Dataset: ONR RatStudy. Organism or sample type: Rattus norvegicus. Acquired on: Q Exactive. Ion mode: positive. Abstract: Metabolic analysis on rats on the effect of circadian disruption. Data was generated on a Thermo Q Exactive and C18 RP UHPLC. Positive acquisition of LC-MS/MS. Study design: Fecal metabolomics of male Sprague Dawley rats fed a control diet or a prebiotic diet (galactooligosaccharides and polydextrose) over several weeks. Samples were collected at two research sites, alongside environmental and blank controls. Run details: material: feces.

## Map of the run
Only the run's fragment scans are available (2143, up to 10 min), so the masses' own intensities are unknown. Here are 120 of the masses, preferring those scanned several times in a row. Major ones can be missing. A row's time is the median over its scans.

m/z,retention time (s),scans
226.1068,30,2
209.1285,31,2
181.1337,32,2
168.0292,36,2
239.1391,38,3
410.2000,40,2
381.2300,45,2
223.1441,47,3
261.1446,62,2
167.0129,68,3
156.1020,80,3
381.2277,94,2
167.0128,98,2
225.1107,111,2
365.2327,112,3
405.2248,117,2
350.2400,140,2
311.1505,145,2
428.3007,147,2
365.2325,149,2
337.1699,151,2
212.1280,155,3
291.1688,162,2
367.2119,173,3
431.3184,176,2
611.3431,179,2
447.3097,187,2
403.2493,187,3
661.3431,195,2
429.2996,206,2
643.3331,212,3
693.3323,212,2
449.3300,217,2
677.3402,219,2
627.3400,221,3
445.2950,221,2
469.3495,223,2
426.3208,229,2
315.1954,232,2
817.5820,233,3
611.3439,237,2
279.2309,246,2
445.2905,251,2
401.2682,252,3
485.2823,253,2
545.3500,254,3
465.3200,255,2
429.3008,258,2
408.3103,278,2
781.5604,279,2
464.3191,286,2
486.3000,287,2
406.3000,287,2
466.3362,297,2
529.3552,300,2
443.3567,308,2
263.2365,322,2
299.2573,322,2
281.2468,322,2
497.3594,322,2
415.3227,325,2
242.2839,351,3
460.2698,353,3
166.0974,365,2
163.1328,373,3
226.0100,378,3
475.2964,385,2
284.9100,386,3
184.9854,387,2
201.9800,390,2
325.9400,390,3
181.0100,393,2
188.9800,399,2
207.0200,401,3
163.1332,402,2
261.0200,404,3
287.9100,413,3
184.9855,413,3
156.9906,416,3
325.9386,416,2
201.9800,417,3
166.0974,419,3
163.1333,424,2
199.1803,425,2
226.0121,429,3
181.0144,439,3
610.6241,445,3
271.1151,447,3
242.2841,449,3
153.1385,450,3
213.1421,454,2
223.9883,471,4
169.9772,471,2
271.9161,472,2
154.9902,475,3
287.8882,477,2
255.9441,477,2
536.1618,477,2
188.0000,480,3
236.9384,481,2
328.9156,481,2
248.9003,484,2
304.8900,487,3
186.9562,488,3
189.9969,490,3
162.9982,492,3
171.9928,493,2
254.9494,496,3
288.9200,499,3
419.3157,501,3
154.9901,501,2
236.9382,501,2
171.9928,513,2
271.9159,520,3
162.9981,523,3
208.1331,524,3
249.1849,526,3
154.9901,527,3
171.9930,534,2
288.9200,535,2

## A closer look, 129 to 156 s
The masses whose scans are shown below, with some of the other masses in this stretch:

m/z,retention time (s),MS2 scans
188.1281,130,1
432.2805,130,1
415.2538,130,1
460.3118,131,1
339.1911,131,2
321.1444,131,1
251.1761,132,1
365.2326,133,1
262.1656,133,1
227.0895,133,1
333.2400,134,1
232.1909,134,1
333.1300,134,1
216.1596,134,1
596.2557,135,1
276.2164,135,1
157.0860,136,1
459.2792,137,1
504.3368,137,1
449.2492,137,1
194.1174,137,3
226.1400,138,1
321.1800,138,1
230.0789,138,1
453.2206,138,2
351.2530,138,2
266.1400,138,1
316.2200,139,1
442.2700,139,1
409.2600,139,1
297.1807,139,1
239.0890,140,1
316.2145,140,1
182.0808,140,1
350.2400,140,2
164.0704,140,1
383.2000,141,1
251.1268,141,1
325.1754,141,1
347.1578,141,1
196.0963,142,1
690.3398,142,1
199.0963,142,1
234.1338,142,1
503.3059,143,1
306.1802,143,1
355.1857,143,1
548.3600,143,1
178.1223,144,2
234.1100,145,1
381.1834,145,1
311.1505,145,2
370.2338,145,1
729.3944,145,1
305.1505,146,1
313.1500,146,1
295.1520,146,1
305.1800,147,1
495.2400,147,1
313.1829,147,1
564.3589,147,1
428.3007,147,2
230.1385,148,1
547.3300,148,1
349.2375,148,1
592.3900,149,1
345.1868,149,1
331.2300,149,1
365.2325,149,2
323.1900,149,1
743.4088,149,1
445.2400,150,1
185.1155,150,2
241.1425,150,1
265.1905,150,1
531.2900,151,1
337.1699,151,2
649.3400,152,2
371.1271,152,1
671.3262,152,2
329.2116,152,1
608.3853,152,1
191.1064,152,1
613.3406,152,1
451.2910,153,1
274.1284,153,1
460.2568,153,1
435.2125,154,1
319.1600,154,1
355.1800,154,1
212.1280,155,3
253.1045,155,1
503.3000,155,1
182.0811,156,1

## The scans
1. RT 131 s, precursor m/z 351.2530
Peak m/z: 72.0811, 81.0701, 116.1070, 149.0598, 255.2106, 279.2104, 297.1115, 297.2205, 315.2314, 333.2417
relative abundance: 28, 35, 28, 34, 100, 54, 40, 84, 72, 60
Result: The ion is best explained as C21H35O4+.
Fragment ions: 81.0701 C6H9+; 149.0598 C9H9O2+; 255.2106 C19H27+; 279.2104 C21H27+; 297.2205 C21H29O+ (loss of 3 H2O); 315.2314 C21H31O2+ (loss of 2 H2O); 333.2417 C21H33O3+ (loss of H2O)

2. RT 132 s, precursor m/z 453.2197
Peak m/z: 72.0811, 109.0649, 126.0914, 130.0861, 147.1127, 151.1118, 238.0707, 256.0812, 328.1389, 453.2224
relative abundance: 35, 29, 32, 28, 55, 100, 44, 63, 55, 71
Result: Ion C22H33N2O8+, likely [M+H]+ of C22H32N2O8; structure open.
Fragment ions: 72.0811 C4H10N+; 109.0649 C7H9O+; 126.0914 C7H12NO+; 130.0861 C6H12NO2+; 147.1127 C6H15N2O2+; 151.1118 C10H15O+; 238.0707 C11H12NO5+; 256.0812 C11H14NO6+; 328.1389 C15H22NO7+; 453.2224 C22H33N2O8+ precursor

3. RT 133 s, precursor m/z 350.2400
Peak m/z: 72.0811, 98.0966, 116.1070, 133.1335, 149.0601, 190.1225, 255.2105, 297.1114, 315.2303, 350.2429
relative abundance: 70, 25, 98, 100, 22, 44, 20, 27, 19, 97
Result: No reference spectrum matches. Formula: undetermined. Small ions: 133.1335 C6H17N2O+, 98.0966 C6H12N+, 72.0811 C4H10N+.

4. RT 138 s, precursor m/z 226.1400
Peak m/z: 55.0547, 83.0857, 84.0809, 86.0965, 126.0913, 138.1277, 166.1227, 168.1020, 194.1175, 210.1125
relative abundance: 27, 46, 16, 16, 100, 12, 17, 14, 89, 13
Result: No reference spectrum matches. Formula: undetermined. Small ions: 86.0965 C5H12N+, 84.0809 C5H10N+, 83.0857 C6H11+, 55.0547 C4H7+. Often a marker: 86.0965 (leucine or isoleucine immonium), 84.0809 (lysine or pipecolate immonium); isomers are possible.

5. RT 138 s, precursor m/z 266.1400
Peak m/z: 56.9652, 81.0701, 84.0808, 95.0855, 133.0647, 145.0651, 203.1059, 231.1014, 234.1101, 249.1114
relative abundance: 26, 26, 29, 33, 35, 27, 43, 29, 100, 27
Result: Best ion formula, uncertain: C14H20NO4+. A better scan would help confirm this.
Fragment ions: 81.0701 C6H9+; 84.0808 C5H10N+; 95.0855 C7H11+; 133.0647 C9H9O+; 145.0651 C10H9O+; 203.1059 C13H15O2+ (loss of CH5NO2); 231.1014 C14H15O3+ (loss of H2O + NH3); 249.1114 C14H17O4+ (loss of NH3)

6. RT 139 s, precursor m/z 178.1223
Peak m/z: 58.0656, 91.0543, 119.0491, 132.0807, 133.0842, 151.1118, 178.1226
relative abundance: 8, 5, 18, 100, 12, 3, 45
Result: The ion is C11H16NO+.
Structure candidates for C11H16NO [M]+, most likely first: trimethyl(phenacyl)azanium, C[N+](C)(C)CC(=O)c1ccccc1, p=0.40; (2-formylphenyl)methyl-trimethylazanium, C[N+](C)(C)Cc1ccccc1C=O, p=0.27; none of these, p=0.33
Fragment ions: 58.0656 C3H8N+; 91.0543 C7H7+ (loss of C4H9NO); 119.0491 C8H7O+ (loss of C3H9N); 132.0807 C9H10N+ (loss of C2H6O); 178.1226 C11H16NO+ precursor

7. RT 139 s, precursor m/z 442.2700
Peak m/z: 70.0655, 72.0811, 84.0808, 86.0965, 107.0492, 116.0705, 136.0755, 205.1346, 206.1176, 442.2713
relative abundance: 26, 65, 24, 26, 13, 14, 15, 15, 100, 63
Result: Ion C25H36N3O4+, likely [M+H]+ of C25H35N3O4; structure open.
Structure candidates for C25H35N3O4 [M+H]+, most likely first: NCCCCN(CCCNC(=O)CCc1ccc(O)cc1)C(=O)CCc1ccc(O)cc1 (in silico), p=0.09; O=C(CCc1ccc(O)cc1)NCCCCNCCCNC(=O)CCc1ccc(O)cc1 (in silico), p=0.05; none of these, p=0.86
Fragment ions: 70.0655 C4H8N+; 72.0811 C4H10N+; 84.0808 C5H10N+; 86.0965 C5H12N+; 107.0492 C7H7O+; 116.0705 C5H10NO2+; 136.0755 C8H10NO+; 205.1346 C12H17N2O+; 206.1176 C12H16NO2+; 442.2713 C25H36N3O4+ precursor

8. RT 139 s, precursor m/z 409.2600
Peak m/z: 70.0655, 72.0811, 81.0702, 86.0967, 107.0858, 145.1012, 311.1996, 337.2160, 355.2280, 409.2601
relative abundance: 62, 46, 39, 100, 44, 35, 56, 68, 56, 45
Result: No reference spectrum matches. Tentative formulas, best first: C24H33N4O2+ 0.54. If right, neutral C24H32N4O2, [M+H]+. If C24H33N4O2+: fragment formulas: 311.1996 C21H27O2+, 145.1012 C11H13+, 107.0858 C8H11+, 86.0967 C5H12N+, 81.0702 C6H9+, 72.0811 C4H10N+, 70.0655 C4H8N+.

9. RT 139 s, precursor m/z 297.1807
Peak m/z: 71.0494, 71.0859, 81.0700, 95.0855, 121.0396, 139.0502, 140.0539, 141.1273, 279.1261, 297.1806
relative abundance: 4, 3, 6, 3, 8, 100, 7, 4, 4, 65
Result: Best ion formula, uncertain: C15H25N2O4+. Another ion of the same compound would help confirm this.
Fragment ions: 71.0494 C4H7O+; 81.0700 C6H9+; 121.0396 C6H5N2O+; 139.0502 C6H7N2O2+; 141.1273 C9H17O+; 297.1806 C15H25N2O4+ precursor

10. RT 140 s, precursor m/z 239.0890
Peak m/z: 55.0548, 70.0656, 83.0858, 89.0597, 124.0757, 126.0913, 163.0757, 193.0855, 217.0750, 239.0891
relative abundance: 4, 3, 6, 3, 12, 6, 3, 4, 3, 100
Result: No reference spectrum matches. Formula: undetermined. Small ions: 89.0597 C4H9O2+, 83.0858 C6H11+, 70.0656 C4H8N+, 55.0548 C4H7+. Often a marker: 89.0597 (polyethylene glycol unit), 70.0656 (proline immonium); isomers are possible.

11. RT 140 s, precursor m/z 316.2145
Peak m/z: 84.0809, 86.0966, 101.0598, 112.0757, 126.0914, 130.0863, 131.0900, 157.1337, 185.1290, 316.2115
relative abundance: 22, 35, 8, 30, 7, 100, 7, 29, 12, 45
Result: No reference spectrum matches. Formula: undetermined. Small ions: 86.0966 C5H12N+, 84.0809 C5H10N+. Often a marker: 86.0966 (leucine or isoleucine immonium), 84.0809 (lysine or pipecolate immonium); isomers are possible.

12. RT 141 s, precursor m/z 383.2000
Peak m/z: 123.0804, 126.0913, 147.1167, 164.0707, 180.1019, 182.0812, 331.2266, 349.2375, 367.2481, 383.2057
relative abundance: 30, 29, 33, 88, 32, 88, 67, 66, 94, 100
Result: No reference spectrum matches. Formula: undetermined. Small ions: 147.1167 C11H15+.

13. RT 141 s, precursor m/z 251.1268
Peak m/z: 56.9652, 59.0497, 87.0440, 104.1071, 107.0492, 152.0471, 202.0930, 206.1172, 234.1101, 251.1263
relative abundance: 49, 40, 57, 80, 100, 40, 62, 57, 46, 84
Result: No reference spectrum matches. Formula: undetermined. Small ions: 104.1071 C5H14NO+, 87.0440 C4H7O2+, 59.0497 C3H7O+. Often a marker: 104.1071 (choline); isomers are possible.

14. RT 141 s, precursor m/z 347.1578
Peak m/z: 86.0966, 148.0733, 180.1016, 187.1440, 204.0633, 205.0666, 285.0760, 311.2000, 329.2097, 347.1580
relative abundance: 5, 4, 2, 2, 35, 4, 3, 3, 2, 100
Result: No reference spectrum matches. Formula: undetermined. Small ions: 86.0966 C5H12N+.

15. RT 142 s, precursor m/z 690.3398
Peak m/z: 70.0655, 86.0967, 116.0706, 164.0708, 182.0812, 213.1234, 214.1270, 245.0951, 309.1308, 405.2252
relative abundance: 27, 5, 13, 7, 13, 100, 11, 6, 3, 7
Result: Ion C30H52N5O11S+, likely [M+H]+ of C30H51N5O11S; structure open.
Structure candidates for C30H51N5O11S [M+H]+, most likely first: CSCCC(NCC(=O)C(O)C(O)C(O)CO)C(=O)NC(C)C(=O)NC(CC(C)C)C(=O)N1CCCC1C(=O)N1CCCC1C(=O)O (in silico), p=0.20; none of these, p=0.80
Fragment ions: 70.0655 C4H8N+; 86.0967 C5H12N+; 116.0706 C5H10NO2+; 164.0708 C9H10NO2+; 182.0812 C9H12NO3+; 213.1234 C10H17N2O3+

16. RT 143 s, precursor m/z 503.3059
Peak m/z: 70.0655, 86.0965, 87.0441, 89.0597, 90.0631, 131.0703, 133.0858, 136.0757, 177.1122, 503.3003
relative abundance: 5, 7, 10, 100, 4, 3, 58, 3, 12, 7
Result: Putatively undecaethylene glycol (C22H46O12, [M+H]+): OCCOCCOCCOCCOCCOCCOCCOCCOCCOCCOCCO.
Fragment ions: 87.0441 C4H7O2+; 89.0597 C4H9O2+ from *CCOCCO; 131.0703 C6H11O3+; 133.0858 C6H13O3+ from *CCOCCOCCO; 177.1122 C8H17O4+ from *CCOCCOCCOCCO; 503.3003 C22H47O12+ precursor

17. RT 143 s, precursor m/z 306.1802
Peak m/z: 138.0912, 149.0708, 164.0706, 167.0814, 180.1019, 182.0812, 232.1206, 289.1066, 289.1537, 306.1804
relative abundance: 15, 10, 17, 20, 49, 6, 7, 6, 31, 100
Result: The ion is C16H24N3O3+.
Fragment ions: 138.0912 C8H12NO+; 149.0708 C8H9N2O+; 164.0706 C9H10NO2+; 167.0814 C8H11N2O2+; 180.1019 C10H14NO2+; 182.0812 C9H12NO3+; 232.1206 C13H16N2O2+•; 289.1537 C16H21N2O3+ (loss of NH3); 306.1804 C16H24N3O3+ precursor

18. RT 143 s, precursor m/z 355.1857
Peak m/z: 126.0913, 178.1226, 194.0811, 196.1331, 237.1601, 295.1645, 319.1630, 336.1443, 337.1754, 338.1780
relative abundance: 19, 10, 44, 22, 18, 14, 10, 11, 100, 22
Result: Ion C17H27N2O6+, likely [M+H]+ of C17H26N2O6; structure open.
Fragment ions: 126.0913 C7H12NO+; 178.1226 C11H16NO+; 194.0811 C10H12NO3+; 196.1331 C11H18NO2+; 237.1601 C13H21N2O2+; 295.1645 C15H23N2O4+ (loss of C2H4O2); 319.1630 C17H23N2O4+ (loss of 2 H2O); 337.1754 C17H25N2O5+ (loss of H2O)

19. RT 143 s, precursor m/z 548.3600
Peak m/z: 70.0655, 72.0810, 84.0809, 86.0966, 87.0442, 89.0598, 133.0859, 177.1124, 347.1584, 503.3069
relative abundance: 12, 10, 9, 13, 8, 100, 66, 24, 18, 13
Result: Best ion formula, uncertain: C24H54NO12+.
Fragment ions: 70.0655 C4H8N+; 72.0810 C4H10N+; 84.0809 C5H10N+; 86.0966 C5H12N+; 87.0442 C4H7O2+; 89.0598 C4H9O2+; 133.0859 C6H13O3+; 177.1124 C8H17O4+; 503.3069 C22H47O12+ (loss of C2H7N)

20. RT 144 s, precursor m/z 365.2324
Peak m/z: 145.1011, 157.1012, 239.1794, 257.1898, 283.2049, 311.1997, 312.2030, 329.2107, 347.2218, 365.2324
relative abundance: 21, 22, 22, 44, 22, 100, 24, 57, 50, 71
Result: Level 3: related to the [M+H]+ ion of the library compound, CC(CCC(=O)O)C1CCC2C3C(=O)C(O)C4CC(O)CCC4(C)C3CCC12C, with -C3H6 (-42.0470 Da). (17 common, 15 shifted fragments) So [M+H]+ of C21H32O5. Treat the relationship as a lead only.
Fragment ions: 145.1011 C11H13+; 157.1012 C12H13+; 239.1794 C18H23+; 311.1997 C21H27O2+ (loss of 3 H2O); 329.2107 C21H29O3+ (loss of 2 H2O); 347.2218 C21H31O4+ (loss of H2O); 365.2324 C21H33O5+ precursor

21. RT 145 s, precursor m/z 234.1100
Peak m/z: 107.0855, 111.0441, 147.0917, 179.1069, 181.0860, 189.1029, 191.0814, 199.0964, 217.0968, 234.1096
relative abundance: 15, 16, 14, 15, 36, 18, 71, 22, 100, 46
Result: The ion is C11H17NNaO3+. Another ion of the same compound would help confirm this. Much of the strong signal is not assigned to this ion.

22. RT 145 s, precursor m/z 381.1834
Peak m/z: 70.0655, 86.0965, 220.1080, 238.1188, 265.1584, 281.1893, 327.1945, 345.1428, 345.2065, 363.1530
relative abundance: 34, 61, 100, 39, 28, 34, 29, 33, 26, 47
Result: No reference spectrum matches. Formula: undetermined. Neutral losses: HCl to 345.2065. Small ions: 86.0965 C5H12N+, 70.0655 C4H8N+. Often a marker: 86.0965 (leucine or isoleucine immonium), 70.0655 (proline immonium); isomers are possible.

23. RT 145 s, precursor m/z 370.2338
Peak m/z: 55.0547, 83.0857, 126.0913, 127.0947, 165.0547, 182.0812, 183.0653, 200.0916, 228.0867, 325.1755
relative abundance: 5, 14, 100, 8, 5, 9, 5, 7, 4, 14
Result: Best ion formula, uncertain: C18H32N3O5+. Another ion of the same compound would help confirm this.
Fragment ions: 55.0547 C4H7+; 83.0857 C6H11+; 126.0913 C7H12NO+; 165.0547 C9H9O3+; 182.0812 C9H12NO3+; 183.0653 C9H11O4+; 200.0916 C9H14NO4+; 325.1755 C16H25N2O5+ (loss of C2H7N)

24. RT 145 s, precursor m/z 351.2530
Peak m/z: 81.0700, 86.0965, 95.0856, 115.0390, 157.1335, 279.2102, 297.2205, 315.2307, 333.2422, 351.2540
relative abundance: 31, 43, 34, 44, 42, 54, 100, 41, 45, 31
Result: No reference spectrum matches. Formula: undetermined. Neutral losses: H2O to 333.2422, 2 H2O to 315.2307, 3 H2O to 297.2205. Small ions: 115.0390 C5H7O3+, 95.0856 C7H11+, 86.0965 C5H12N+, 81.0700 C6H9+. Often a marker: 86.0965 (leucine or isoleucine immonium); isomers are possible.

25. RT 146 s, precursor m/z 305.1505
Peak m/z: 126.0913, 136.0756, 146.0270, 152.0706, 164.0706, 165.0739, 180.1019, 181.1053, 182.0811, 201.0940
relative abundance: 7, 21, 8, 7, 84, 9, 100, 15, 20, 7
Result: Best ion formula, uncertain: C16H21N2O4+.
Fragment ions: 126.0913 C7H12NO+; 136.0756 C8H10NO+; 152.0706 C8H10NO2+; 164.0706 C9H10NO2+; 180.1019 C10H14NO2+; 182.0811 C9H12NO3+

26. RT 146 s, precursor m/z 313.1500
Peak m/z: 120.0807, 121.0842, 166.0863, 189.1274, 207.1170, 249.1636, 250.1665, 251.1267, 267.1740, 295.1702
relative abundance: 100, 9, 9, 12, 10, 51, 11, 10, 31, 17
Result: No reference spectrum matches. Formula: undetermined. Small ions: 120.0807 C8H10N+. Often a marker: 120.0807 (phenylalanine immonium); isomers are possible.

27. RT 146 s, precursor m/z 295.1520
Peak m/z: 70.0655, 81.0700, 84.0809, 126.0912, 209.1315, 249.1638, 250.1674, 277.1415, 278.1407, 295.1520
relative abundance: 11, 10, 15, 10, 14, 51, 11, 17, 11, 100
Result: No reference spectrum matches. Tentative formulas, best first: C12H27N2O2S2+ 0.17. Neutral losses: H2O to 277.1415. Small ions: 84.0809 C5H10N+, 81.0700 C6H9+, 70.0655 C4H8N+. Often a marker: 84.0809 (lysine or pipecolate immonium), 70.0655 (proline immonium); isomers are possible.

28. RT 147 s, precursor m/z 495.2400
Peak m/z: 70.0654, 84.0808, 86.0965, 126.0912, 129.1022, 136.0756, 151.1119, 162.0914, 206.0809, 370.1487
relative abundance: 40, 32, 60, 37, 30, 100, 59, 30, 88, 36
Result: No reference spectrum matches. Formula: undetermined. Small ions: 86.0965 C5H12N+, 84.0808 C5H10N+, 70.0654 C4H8N+. Often a marker: 86.0965 (leucine or isoleucine immonium), 84.0808 (lysine or pipecolate immonium), 70.0654 (proline immonium); isomers are possible.

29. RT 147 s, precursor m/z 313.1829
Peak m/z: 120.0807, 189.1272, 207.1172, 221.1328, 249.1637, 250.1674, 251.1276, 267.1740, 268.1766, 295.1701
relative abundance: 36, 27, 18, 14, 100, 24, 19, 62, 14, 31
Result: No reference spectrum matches. Formula: undetermined.

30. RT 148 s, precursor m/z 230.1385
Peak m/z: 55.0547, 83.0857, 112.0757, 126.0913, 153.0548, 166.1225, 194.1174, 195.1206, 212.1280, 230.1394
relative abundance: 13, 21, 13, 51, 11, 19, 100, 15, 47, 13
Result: Ion C11H20NO4+, likely [M+H]+ of C11H19NO4; structure open.
Fragment ions: 55.0547 C4H7+; 83.0857 C6H11+; 112.0757 C6H10NO+; 126.0913 C7H12NO+; 153.0548 C8H9O3+; 166.1225 C10H16NO+ (loss of CH2O2 + H2O); 194.1174 C11H16NO2+ (loss of 2 H2O); 212.1280 C11H18NO3+ (loss of H2O); 230.1394 C11H20NO4+ precursor

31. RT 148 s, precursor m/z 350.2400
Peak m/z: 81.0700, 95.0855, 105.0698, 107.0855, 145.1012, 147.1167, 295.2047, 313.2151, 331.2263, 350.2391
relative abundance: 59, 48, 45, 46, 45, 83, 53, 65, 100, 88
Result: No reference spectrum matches. Formula: undetermined. Small ions: 147.1167 C11H15+, 145.1012 C11H13+, 107.0855 C8H11+, 105.0698 C8H9+, 95.0855 C7H11+, 81.0700 C6H9+.

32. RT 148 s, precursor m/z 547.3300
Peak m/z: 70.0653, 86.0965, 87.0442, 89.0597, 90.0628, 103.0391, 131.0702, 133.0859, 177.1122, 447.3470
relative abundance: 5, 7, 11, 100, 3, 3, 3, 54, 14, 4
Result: [M+H]+ of C24H50O13, probably dodecaethylene glycol, OCCOCCOCCOCCOCCOCCOCCOCCOCCOCCOCCOCCO. Likely class: Organooxygen compounds.
Structure candidates for C24H50O13 [M+H]+, most likely first: dodecaethylene glycol, OCCOCCOCCOCCOCCOCCOCCOCCOCCOCCOCCOCCO, p=0.83; none of these, p=0.17
Fragment ions: 87.0442 C4H7O2+; 89.0597 C4H9O2+ from *CCOCCO; 133.0859 C6H13O3+ from *CCOCCOCCO; 177.1122 C8H17O4+ from *CCOCCOCCOCCO

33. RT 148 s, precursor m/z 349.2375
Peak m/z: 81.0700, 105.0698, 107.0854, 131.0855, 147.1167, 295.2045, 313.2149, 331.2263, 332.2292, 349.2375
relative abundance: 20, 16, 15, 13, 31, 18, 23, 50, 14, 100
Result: Level 3: related to the [M+H]+ ion of Alfaxalone, CC(=O)C1CCC2C3CCC4CC(O)CCC4(C)C3C(=O)CC12C, with +O (+15.9949 Da). (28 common, 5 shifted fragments) Ion C21H33O4+, neutral C21H32O4. The scaffold is a hypothesis.
Fragment ions: 81.0700 C6H9+; 105.0698 C8H9+; 107.0854 C8H11+; 131.0855 C10H11+; 147.1167 C11H15+; 295.2045 C21H27O+ (loss of 3 H2O); 313.2149 C21H29O2+ (loss of 2 H2O); 331.2263 C21H31O3+ (loss of H2O); 349.2375 C21H33O4+ precursor

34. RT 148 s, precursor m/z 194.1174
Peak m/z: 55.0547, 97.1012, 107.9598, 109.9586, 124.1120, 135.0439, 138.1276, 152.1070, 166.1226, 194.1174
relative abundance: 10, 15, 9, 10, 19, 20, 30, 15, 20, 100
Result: The ion is C11H16NO2+. A better scan would help confirm this.
Fragment ions: 55.0547 C4H7+; 97.1012 C7H13+ (loss of C4H3NO2); 124.1120 C8H14N+ (loss of C3H2O2); 135.0439 C8H7O2+ (loss of C3H9N); 138.1276 C9H16N+ (loss of C2O2); 152.1070 C9H14NO+ (loss of C2H2O); 166.1226 C10H16NO+ (loss of CO); 194.1174 C11H16NO2+ precursor

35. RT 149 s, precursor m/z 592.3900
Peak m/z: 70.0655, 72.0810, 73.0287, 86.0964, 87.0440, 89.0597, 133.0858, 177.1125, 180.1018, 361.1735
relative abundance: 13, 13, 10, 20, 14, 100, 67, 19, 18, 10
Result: Ion C26H58NO13+, likely [M+NH4]+ of C26H54O13; structure open. Likely class: Organooxygen compounds.
Structure candidates for C26H54O13 [M+NH4]+, most likely first: CCOCCOCCOCCOCCOCCOCCOCCOCCOCCOCCOCCOCCO, p=0.16; OCCOCCOCCOCCOCCOCCCCOCCOCCOCCOCCOCCOCCO, p=0.09; none of these, p=0.75
Fragment ions: 73.0287 C3H5O2+; 87.0440 C4H7O2+; 89.0597 C4H9O2+; 133.0858 C6H13O3+; 177.1125 C8H17O4+; 180.1018 C10H14NO2+

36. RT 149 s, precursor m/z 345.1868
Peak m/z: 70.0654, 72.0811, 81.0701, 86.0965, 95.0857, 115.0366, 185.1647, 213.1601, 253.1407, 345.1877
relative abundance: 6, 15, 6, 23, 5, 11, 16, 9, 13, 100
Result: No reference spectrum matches. Formula: undetermined. Small ions: 95.0857 C7H11+, 86.0965 C5H12N+, 81.0701 C6H9+, 72.0811 C4H10N+, 70.0654 C4H8N+. Often a marker: 86.0965 (leucine or isoleucine immonium), 70.0654 (proline immonium); isomers are possible.

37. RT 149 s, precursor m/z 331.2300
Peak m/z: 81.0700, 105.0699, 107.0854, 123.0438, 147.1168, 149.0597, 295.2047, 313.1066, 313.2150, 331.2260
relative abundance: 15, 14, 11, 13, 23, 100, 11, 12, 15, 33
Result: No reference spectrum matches. Tentative formulas, best first: C18H35O3S+ 0.09. Small ions: 107.0854 C8H11+, 105.0699 C8H9+, 81.0700 C6H9+.

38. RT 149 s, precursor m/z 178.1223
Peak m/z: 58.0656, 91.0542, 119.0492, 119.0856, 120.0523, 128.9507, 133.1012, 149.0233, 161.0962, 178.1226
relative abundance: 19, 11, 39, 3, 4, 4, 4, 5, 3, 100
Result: Tentatively trimethyl(phenacyl)azanium, C[N+](C)(C)CC(=O)c1ccccc1 (C11H16NO, [M]+).
Structure candidates for C11H16NO [M]+, most likely first: trimethyl(phenacyl)azanium, C[N+](C)(C)CC(=O)c1ccccc1, p=0.60; none of these, p=0.40
Fragment ions: 58.0656 C3H8N+; 91.0542 C7H7+ (loss of C4H9NO); 119.0492 C8H7O+ (loss of C3H9N); 119.0856 C9H11+ (loss of C2H5NO); 133.1012 C10H13+ (loss of CH3NO); 161.0962 C11H13O+ (loss of NH3); 178.1226 C11H16NO+ precursor

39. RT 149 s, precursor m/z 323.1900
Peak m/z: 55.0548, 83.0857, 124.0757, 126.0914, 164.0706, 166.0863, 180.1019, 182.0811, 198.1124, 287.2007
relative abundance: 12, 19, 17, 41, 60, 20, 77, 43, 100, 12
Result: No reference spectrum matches. Formula: undetermined. Small ions: 83.0857 C6H11+, 55.0548 C4H7+.

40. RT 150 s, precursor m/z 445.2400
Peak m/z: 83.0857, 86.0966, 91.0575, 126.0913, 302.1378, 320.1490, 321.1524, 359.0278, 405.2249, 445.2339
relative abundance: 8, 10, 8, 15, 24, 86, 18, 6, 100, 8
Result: Best ion formula, uncertain: C18H33N6O7+. This spectrum alone may not be enough to confirm it.
Fragment ions: 83.0857 C6H11+; 86.0966 C5H12N+; 126.0913 C7H12NO+

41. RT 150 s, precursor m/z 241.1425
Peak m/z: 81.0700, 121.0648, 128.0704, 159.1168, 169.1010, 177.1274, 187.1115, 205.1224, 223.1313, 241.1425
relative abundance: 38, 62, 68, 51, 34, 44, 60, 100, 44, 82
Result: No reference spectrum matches. Formula: undetermined. Neutral losses: H2O to 223.1313, 2 H2O to 205.1224, 3 H2O to 187.1115, CH2O2 + H2O to 177.1274. Small ions: 81.0700 C6H9+.

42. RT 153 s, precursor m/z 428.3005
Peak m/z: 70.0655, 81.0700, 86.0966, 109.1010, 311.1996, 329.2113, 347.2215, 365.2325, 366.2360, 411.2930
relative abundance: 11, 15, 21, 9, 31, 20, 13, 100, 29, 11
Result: Best ion formula, uncertain: C23H42NO6+.
Fragment ions: 81.0700 C6H9+; 109.1010 C8H13+; 311.1996 C21H27O2+; 329.2113 C21H29O3+; 347.2215 C21H31O4+; 365.2325 C21H33O5+

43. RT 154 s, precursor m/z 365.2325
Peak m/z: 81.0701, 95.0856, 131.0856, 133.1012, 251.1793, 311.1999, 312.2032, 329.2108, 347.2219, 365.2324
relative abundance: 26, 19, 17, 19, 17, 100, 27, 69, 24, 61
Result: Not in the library, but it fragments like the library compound (CC(CCC(=O)O)C1CCC2C3C(=O)C(O)C4CC(O)CCC4(C)C3CCC12C) offset by -42.0470 = -C3H6. (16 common, 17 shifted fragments) Formula C21H32O5, [M+H]+. The scaffold is a hypothesis.
Fragment ions: 81.0701 C6H9+; 95.0856 C7H11+; 131.0856 C10H11+; 133.1012 C10H13+; 251.1793 C19H23+; 311.1999 C21H27O2+ (loss of 3 H2O); 329.2108 C21H29O3+ (loss of 2 H2O); 347.2219 C21H31O4+ (loss of H2O); 365.2324 C21H33O5+ precursor

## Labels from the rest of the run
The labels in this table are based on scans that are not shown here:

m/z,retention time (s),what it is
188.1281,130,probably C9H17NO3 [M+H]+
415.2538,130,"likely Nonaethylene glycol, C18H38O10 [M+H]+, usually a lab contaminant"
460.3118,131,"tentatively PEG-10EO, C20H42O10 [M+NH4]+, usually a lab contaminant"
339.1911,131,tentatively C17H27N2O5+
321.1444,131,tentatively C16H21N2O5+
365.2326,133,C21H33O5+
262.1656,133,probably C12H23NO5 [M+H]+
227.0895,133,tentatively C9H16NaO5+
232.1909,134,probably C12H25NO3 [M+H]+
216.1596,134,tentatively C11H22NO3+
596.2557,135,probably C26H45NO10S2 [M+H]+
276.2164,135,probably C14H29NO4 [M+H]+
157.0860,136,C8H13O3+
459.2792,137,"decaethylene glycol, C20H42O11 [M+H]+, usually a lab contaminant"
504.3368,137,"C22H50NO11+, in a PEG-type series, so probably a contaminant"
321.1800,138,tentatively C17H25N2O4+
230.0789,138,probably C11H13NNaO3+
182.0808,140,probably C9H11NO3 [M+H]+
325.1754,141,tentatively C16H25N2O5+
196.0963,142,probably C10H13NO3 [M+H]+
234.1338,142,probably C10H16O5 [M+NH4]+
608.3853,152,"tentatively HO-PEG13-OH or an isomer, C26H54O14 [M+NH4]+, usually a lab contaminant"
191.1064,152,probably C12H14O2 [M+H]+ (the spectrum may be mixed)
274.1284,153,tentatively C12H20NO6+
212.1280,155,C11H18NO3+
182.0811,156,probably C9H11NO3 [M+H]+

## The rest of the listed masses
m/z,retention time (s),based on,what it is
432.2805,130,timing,"probably [M+NH4]+ of the molecule that gives 415.2538 (likely Nonaethylene glycol), usually a lab contaminant"
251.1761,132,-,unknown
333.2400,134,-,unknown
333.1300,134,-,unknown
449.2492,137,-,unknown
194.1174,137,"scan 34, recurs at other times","probably C11H16NO2+ (perhaps background, or a peak's tail)"
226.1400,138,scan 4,unknown
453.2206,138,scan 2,probably C22H32N2O8 [M+H]+
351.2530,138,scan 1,C21H35O4+
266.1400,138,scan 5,tentatively C14H20NO4+
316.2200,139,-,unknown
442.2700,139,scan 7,probably C25H35N3O4 [M+H]+
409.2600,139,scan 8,unknown
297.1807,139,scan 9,tentatively C15H25N2O4+
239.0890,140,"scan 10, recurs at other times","unknown (perhaps background, or a peak's tail)"
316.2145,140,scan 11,unknown
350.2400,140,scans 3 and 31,unknown
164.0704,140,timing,probably [M+H-H2O]+ of the molecule that gives 182.0808 (C9H11NO3)
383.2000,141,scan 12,unknown
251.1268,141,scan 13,unknown
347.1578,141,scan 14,unknown
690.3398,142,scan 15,probably C30H51N5O11S [M+H]+
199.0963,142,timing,probably [M+H-H2O]+ of the molecule that gives 234.1338 (C10H16O5)
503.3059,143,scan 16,"putatively undecaethylene glycol, C22H46O12 [M+H]+, usually a lab contaminant"
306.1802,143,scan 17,C16H24N3O3+
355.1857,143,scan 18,probably C17H26N2O6 [M+H]+
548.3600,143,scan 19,"tentatively C24H54NO12+, in a PEG-type series, so probably a contaminant"
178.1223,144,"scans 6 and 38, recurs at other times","tentatively trimethyl(phenacyl)azanium, C11H16NO [M]+ (perhaps background, or a peak's tail)"
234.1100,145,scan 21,probably C11H17NNaO3+ (the spectrum may be mixed)
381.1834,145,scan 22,unknown
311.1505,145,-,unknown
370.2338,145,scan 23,tentatively C18H32N3O5+
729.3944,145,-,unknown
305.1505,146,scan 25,tentatively C16H21N2O4+
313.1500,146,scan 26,unknown
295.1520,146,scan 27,unknown
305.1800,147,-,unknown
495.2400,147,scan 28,unknown
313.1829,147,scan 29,unknown
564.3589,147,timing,"probably [M+NH4]+ of the molecule that gives 547.3300 (likely dodecaethylene glycol), usually a lab contaminant"
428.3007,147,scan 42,tentatively C23H42NO6+
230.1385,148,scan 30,probably C11H19NO4 [M+H]+
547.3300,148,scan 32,"likely dodecaethylene glycol, C24H50O13 [M+H]+, usually a lab contaminant"
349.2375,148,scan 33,probably C21H32O4 [M+H]+
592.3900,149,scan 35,"probably C26H54O13 [M+NH4]+, in a PEG-type series, so probably a contaminant"
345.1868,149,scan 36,unknown
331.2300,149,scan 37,unknown
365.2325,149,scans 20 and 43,probably C21H32O5 [M+H]+
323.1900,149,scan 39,unknown
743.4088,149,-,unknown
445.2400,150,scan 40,tentatively C18H33N6O7+
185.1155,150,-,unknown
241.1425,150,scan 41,unknown
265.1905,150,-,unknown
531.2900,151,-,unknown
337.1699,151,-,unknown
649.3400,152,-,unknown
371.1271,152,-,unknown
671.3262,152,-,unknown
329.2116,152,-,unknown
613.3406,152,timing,"probably [M+Na]+ of the molecule that gives 608.3853 (tentatively HO-PEG13-OH or an isomer), usually a lab contaminant"
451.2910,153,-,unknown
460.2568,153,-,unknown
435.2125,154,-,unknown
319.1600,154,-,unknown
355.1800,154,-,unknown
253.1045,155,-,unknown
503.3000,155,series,"likely a PEG-type polymer or detergent, in a series with steps of C2H4O"

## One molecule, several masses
- At 130 s, 2 masses probably come from one molecule, likely Nonaethylene glycol (C18H38O10), usually a lab contaminant: 415.2538 [M+H]+ and 432.2805 [M+NH4]+.
- At 140 s, 2 masses probably come from one molecule, C9H11NO3: 182.0808 [M+H]+ and 164.0704 [M+H-H2O]+.
- At 142 s, 2 masses probably come from one molecule, C10H16O5: 234.1338 [M+NH4]+ and 199.0963 [M+H-H2O]+.
- At 148 s, 2 masses probably come from one molecule, likely dodecaethylene glycol (C24H50O13), usually a lab contaminant: 547.3300 [M+H]+ and 564.3589 [M+NH4]+.
- At 152 s, 2 masses probably come from one molecule, tentatively HO-PEG13-OH or an isomer (C26H54O14), usually a lab contaminant: 608.3853 [M+NH4]+ and 613.3406 [M+Na]+.